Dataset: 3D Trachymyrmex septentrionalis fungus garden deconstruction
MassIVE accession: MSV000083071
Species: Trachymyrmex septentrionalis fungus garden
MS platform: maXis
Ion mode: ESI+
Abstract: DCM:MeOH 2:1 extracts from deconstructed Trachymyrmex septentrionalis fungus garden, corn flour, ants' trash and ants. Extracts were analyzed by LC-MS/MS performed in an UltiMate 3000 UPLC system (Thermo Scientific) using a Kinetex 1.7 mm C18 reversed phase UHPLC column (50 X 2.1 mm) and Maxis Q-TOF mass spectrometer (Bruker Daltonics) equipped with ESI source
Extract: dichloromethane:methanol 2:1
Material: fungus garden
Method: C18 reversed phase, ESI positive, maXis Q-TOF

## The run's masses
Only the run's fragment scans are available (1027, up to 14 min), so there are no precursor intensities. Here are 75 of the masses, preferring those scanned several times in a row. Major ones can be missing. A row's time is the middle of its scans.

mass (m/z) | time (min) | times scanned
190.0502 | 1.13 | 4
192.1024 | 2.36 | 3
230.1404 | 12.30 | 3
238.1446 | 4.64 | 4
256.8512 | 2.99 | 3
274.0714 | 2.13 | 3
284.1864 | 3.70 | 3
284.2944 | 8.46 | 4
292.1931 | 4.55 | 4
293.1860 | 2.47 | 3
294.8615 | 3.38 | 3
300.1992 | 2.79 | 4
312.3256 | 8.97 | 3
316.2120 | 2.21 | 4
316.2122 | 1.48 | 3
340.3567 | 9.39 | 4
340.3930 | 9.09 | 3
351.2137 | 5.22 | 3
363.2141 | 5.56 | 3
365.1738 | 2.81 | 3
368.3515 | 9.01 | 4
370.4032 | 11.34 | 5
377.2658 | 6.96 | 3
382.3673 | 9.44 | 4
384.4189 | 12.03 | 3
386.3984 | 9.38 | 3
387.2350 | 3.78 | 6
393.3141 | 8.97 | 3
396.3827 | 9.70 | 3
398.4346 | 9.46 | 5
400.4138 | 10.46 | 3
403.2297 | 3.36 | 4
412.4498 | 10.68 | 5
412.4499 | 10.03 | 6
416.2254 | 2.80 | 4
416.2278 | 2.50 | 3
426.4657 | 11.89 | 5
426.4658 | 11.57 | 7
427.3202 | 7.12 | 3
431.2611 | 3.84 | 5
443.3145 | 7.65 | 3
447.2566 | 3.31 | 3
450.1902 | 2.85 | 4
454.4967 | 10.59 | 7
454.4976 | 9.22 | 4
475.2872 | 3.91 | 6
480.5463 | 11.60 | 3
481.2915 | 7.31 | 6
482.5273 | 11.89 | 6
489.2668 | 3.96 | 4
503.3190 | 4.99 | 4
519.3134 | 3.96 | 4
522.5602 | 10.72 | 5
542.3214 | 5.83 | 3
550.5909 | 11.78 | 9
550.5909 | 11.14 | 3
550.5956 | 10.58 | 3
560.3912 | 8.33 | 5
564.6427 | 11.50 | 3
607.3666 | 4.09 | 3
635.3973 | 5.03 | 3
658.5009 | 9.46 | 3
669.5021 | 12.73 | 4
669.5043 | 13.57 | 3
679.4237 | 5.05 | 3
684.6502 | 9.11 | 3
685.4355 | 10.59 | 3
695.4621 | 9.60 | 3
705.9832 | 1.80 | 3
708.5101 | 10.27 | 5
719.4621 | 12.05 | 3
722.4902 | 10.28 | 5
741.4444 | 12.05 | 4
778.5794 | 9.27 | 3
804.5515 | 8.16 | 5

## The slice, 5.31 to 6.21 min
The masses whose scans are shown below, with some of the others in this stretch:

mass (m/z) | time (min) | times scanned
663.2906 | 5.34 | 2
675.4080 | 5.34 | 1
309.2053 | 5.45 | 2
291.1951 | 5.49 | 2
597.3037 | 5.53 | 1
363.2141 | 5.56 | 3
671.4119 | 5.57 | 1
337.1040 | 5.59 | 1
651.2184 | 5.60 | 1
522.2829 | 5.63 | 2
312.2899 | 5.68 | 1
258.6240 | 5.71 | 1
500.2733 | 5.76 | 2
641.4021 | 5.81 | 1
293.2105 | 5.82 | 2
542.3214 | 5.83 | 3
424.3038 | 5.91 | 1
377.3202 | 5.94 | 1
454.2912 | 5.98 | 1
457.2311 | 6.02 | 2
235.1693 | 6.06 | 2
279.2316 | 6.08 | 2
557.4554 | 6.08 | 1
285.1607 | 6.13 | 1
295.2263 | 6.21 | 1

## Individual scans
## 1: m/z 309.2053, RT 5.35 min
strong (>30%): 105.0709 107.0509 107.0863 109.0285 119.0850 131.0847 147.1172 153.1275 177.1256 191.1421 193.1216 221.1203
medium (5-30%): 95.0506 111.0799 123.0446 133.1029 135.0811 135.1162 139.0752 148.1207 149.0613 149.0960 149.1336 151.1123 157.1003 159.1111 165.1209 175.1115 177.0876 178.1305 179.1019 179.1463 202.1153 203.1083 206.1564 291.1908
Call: Composition C18H29O4+; not identified further. Confidence 0.99.
Fragment ions: 105.0709 C8H9+; 107.0863 C8H11+; 109.0285 C6H5O2+; 111.0799 C7H11O+ (loss of C11H18O3); 119.0850 C9H11+ (loss of C9H18O4); 123.0446 C7H7O2+ (loss of C11H22O2); 135.0811 C9H11O+ (loss of C9H18O3); 135.1162 C10H15+ (loss of C8H14O4); 139.0752 C8H11O2+ (loss of C10H18O2); 147.1172 C11H15+ (loss of C7H14O4); 149.0613 C9H9O2+ (loss of C9H20O2); 149.0960 C10H13O+ (loss of C8H16O3); 149.1336 C11H17+ (loss of C7H12O4); 151.1123 C10H15O+ (loss of C8H14O3); 153.1275 C10H17O+ (loss of C8H12O3); 175.1115 C12H15O+ (loss of C6H14O3)

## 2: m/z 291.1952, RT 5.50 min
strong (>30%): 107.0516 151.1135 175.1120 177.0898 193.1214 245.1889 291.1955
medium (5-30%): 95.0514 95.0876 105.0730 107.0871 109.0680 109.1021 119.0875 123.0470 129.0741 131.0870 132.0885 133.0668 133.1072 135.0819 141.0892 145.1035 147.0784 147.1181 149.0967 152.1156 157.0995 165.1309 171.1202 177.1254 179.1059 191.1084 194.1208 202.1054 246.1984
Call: Composition C18H27O3+; not identified further. A better scan would help confirm this. Some main peaks are unassigned, so the spectrum may be mixed.

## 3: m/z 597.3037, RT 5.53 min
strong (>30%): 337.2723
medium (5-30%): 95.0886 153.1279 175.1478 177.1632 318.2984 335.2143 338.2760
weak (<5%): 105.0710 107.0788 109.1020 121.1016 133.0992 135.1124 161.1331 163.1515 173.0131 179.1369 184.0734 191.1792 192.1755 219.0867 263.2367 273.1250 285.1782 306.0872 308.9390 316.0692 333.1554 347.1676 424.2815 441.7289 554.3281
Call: Composition C27H50O12P+; not identified further.

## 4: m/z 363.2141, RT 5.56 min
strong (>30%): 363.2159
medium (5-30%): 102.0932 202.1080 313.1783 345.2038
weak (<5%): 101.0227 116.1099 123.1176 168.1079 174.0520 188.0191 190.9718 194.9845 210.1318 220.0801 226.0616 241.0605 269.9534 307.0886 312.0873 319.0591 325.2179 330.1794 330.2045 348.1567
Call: Best ion formula, uncertain: C19H32NaO5+. A better scan would help confirm this.

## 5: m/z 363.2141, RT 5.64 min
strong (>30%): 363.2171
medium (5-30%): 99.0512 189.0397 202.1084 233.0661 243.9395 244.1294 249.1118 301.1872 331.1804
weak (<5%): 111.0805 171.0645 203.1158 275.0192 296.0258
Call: Best ion formula, uncertain: C19H32NaO5+. A better scan would help confirm this.

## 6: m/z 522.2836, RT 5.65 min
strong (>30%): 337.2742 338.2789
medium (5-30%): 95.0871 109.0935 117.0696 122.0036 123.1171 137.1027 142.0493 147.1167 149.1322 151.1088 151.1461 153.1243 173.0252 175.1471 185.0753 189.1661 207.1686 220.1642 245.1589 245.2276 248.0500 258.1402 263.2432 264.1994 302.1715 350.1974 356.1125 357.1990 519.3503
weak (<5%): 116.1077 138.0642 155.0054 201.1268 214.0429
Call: Likely the lipid LPS 18:2 (C24H44NO9P, [M+H]+). Confidence 0.73.
Fragment ions: 116.1077 C6H14NO+; 117.0696 C9H9+; 123.1171 C9H15+; 147.1167 C11H15+; 149.1322 C11H17+; 201.1268 C14H17O+; 245.2276 C18H29+; 337.2742 C21H37O3+ (loss of C3H8NO6P); 356.1125 C12H23NO9P+ (loss of C12H22)

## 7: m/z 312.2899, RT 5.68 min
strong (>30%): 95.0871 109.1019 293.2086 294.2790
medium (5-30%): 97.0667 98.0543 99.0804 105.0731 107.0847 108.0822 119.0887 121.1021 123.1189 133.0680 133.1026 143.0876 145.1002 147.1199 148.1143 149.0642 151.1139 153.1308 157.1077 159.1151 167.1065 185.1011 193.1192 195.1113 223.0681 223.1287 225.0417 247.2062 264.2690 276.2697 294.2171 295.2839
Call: Composition C19H38NO2+; not identified further. A better scan would help confirm this. Some main peaks are unassigned, so the spectrum may be mixed.

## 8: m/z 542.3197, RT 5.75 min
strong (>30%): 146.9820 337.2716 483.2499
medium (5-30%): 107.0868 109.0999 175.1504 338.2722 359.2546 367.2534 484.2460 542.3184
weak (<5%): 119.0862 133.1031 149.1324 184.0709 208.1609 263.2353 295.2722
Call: Best ion formula, uncertain: C26H50NNaO7P+. Confidence 0.57. Likely class: Glycerophospholipids.
Fragment ions: 107.0868 C8H11+; 146.9820 C2H5NaO4P+; 149.1324 C11H17+; 263.2353 C16H32NaO+; 337.2716 C19H38NaO3+; 359.2546 C21H36NaO3+ (loss of C5H14NO4P); 483.2499 C23H41NaO7P+ (loss of C3H9N); 484.2460 C22H40NNaO7P+ (loss of C4H10); 542.3184 precursor

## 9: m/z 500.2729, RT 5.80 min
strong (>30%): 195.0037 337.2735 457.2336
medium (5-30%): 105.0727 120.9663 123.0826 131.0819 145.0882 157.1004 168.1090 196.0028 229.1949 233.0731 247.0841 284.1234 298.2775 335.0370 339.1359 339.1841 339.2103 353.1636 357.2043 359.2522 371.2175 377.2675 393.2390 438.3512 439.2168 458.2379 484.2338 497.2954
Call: A weak lead: LPE 18:2, C23H44NO7P, [M+Na]+. Confidence 0.52.
Fragment ions: 195.0037 C3H9NaO6P+; 339.1359 C15H25NaO5P+ (loss of C8H19NO2); 339.2103 C19H32O3P+; 377.2675 C21H38NaO4+ (loss of C2H6NO3P); 457.2336 C21H39NaO7P+ (loss of C2H5N)

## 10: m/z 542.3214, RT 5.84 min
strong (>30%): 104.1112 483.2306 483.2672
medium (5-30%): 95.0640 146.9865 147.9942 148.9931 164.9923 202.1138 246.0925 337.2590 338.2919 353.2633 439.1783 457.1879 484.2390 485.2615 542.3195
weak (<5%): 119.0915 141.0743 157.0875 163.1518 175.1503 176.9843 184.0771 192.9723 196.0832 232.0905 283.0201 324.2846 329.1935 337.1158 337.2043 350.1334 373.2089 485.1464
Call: Best ion formula, uncertain: C26H50NNaO7P+. A better scan would help confirm this.

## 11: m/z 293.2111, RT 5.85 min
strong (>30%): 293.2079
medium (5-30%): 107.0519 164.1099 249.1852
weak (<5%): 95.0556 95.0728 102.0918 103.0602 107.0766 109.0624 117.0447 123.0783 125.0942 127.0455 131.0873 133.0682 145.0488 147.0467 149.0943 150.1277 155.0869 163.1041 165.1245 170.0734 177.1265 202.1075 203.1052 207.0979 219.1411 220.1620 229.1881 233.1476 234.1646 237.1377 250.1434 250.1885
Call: Unknown.

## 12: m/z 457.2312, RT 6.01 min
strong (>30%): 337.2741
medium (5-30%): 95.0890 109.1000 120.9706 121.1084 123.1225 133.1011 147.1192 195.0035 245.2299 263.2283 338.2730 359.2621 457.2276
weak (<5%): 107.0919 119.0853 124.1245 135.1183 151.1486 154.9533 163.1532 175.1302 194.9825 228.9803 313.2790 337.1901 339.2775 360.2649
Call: Likely the lipid LPA 18:2 (C21H39O7P, [M+Na]+). A better scan would help confirm this. Confidence 0.70.
Fragment ions: 133.1011 C10H13+; 151.1486 C11H19+; 195.0035 C3H9NaO6P+; 337.2741 C19H38NaO3+ (loss of C2HO4P)

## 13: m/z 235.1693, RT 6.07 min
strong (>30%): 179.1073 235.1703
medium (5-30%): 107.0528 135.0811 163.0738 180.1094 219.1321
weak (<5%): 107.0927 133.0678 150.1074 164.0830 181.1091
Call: Tentatively 3,5-Ditert-butyl-4-hydroxybenzaldehyde, CC(C)(C)c1cc(C=O)cc(C(C)(C)C)c1O (C15H22O2, [M+H]+). A better scan would help confirm this. Confidence 0.68.
Fragment ions: 135.0811 C9H11O+ (loss of C6H12O); 179.1073 C11H15O2+ (loss of C4H8); 235.1703 precursor
Candidates for C15H22O2 [M+H]+, with the chance of each: 3,5-Ditert-butyl-4-hydroxybenzaldehyde, CC(C)(C)c1cc(C=O)cc(C(C)(C)C)c1O, p=68%; 3,5-Di-tert-butylsalicylaldehyde, CC(C)(C)c1cc(C=O)c(O)c(C(C)(C)C)c1, p=14%; 3,5-Di-tert-butylbenzoic acid, CC(C)(C)c1cc(C(=O)O)cc(C(C)(C)C)c1, p=4%; not listed, p=14%

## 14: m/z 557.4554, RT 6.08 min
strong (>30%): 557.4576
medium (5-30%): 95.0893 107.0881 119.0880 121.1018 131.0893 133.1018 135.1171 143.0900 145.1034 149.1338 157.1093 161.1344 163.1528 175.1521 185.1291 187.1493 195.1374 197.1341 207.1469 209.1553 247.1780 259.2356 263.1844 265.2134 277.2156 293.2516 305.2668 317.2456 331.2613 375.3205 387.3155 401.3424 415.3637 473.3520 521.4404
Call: Best ion formula, uncertain: C36H61O4+.

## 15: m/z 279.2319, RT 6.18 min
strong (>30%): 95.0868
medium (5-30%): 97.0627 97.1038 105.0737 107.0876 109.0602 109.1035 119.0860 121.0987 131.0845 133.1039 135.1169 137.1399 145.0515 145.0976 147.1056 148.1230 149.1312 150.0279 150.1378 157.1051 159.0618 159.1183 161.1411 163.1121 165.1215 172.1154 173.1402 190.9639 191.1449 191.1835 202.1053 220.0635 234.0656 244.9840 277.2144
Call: Composition C18H31O2+; not identified further. Confidence 0.99.
Fragment ions: 95.0868 C7H11+ (loss of C11H20O2); 119.0860 C9H11+ (loss of C9H20O2); 135.1169 C10H15+ (loss of C8H16O2); 163.1121 C11H15O+ (loss of C7H16O); 191.1449 C13H19O+ (loss of C5H12O)

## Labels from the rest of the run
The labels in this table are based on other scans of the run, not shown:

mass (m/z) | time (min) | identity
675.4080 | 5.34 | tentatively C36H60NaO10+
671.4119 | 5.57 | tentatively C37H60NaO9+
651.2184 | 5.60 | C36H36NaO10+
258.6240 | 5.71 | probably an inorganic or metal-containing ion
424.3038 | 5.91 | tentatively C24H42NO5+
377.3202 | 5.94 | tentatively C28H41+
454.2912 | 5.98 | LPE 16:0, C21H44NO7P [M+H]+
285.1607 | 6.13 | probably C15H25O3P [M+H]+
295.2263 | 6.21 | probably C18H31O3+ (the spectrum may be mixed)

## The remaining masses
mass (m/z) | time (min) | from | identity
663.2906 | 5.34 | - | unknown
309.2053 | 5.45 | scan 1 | C18H29O4+
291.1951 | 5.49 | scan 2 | probably C18H27O3+ (the spectrum may be mixed)
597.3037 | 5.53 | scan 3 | probably C27H50O12P+
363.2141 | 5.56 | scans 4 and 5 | tentatively C19H32NaO5+
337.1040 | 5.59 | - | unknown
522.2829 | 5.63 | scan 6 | likely LPS 18:2, C24H44NO9P [M+H]+
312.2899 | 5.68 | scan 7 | probably C19H38NO2+ (the spectrum may be mixed)
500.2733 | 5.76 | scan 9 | tentatively LPE 18:2, C23H44NO7P [M+Na]+
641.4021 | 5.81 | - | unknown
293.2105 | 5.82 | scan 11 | unknown
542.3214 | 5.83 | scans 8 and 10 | tentatively C26H50NNaO7P+
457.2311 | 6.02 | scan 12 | likely LPA 18:2, C21H39O7P [M+Na]+
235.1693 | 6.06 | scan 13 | tentatively 3,5-Ditert-butyl-4-hydroxybenzaldehyde, C15H22O2 [M+H]+, usually a lab contaminant
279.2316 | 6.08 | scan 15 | C18H31O2+
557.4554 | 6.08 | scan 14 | tentatively C36H61O4+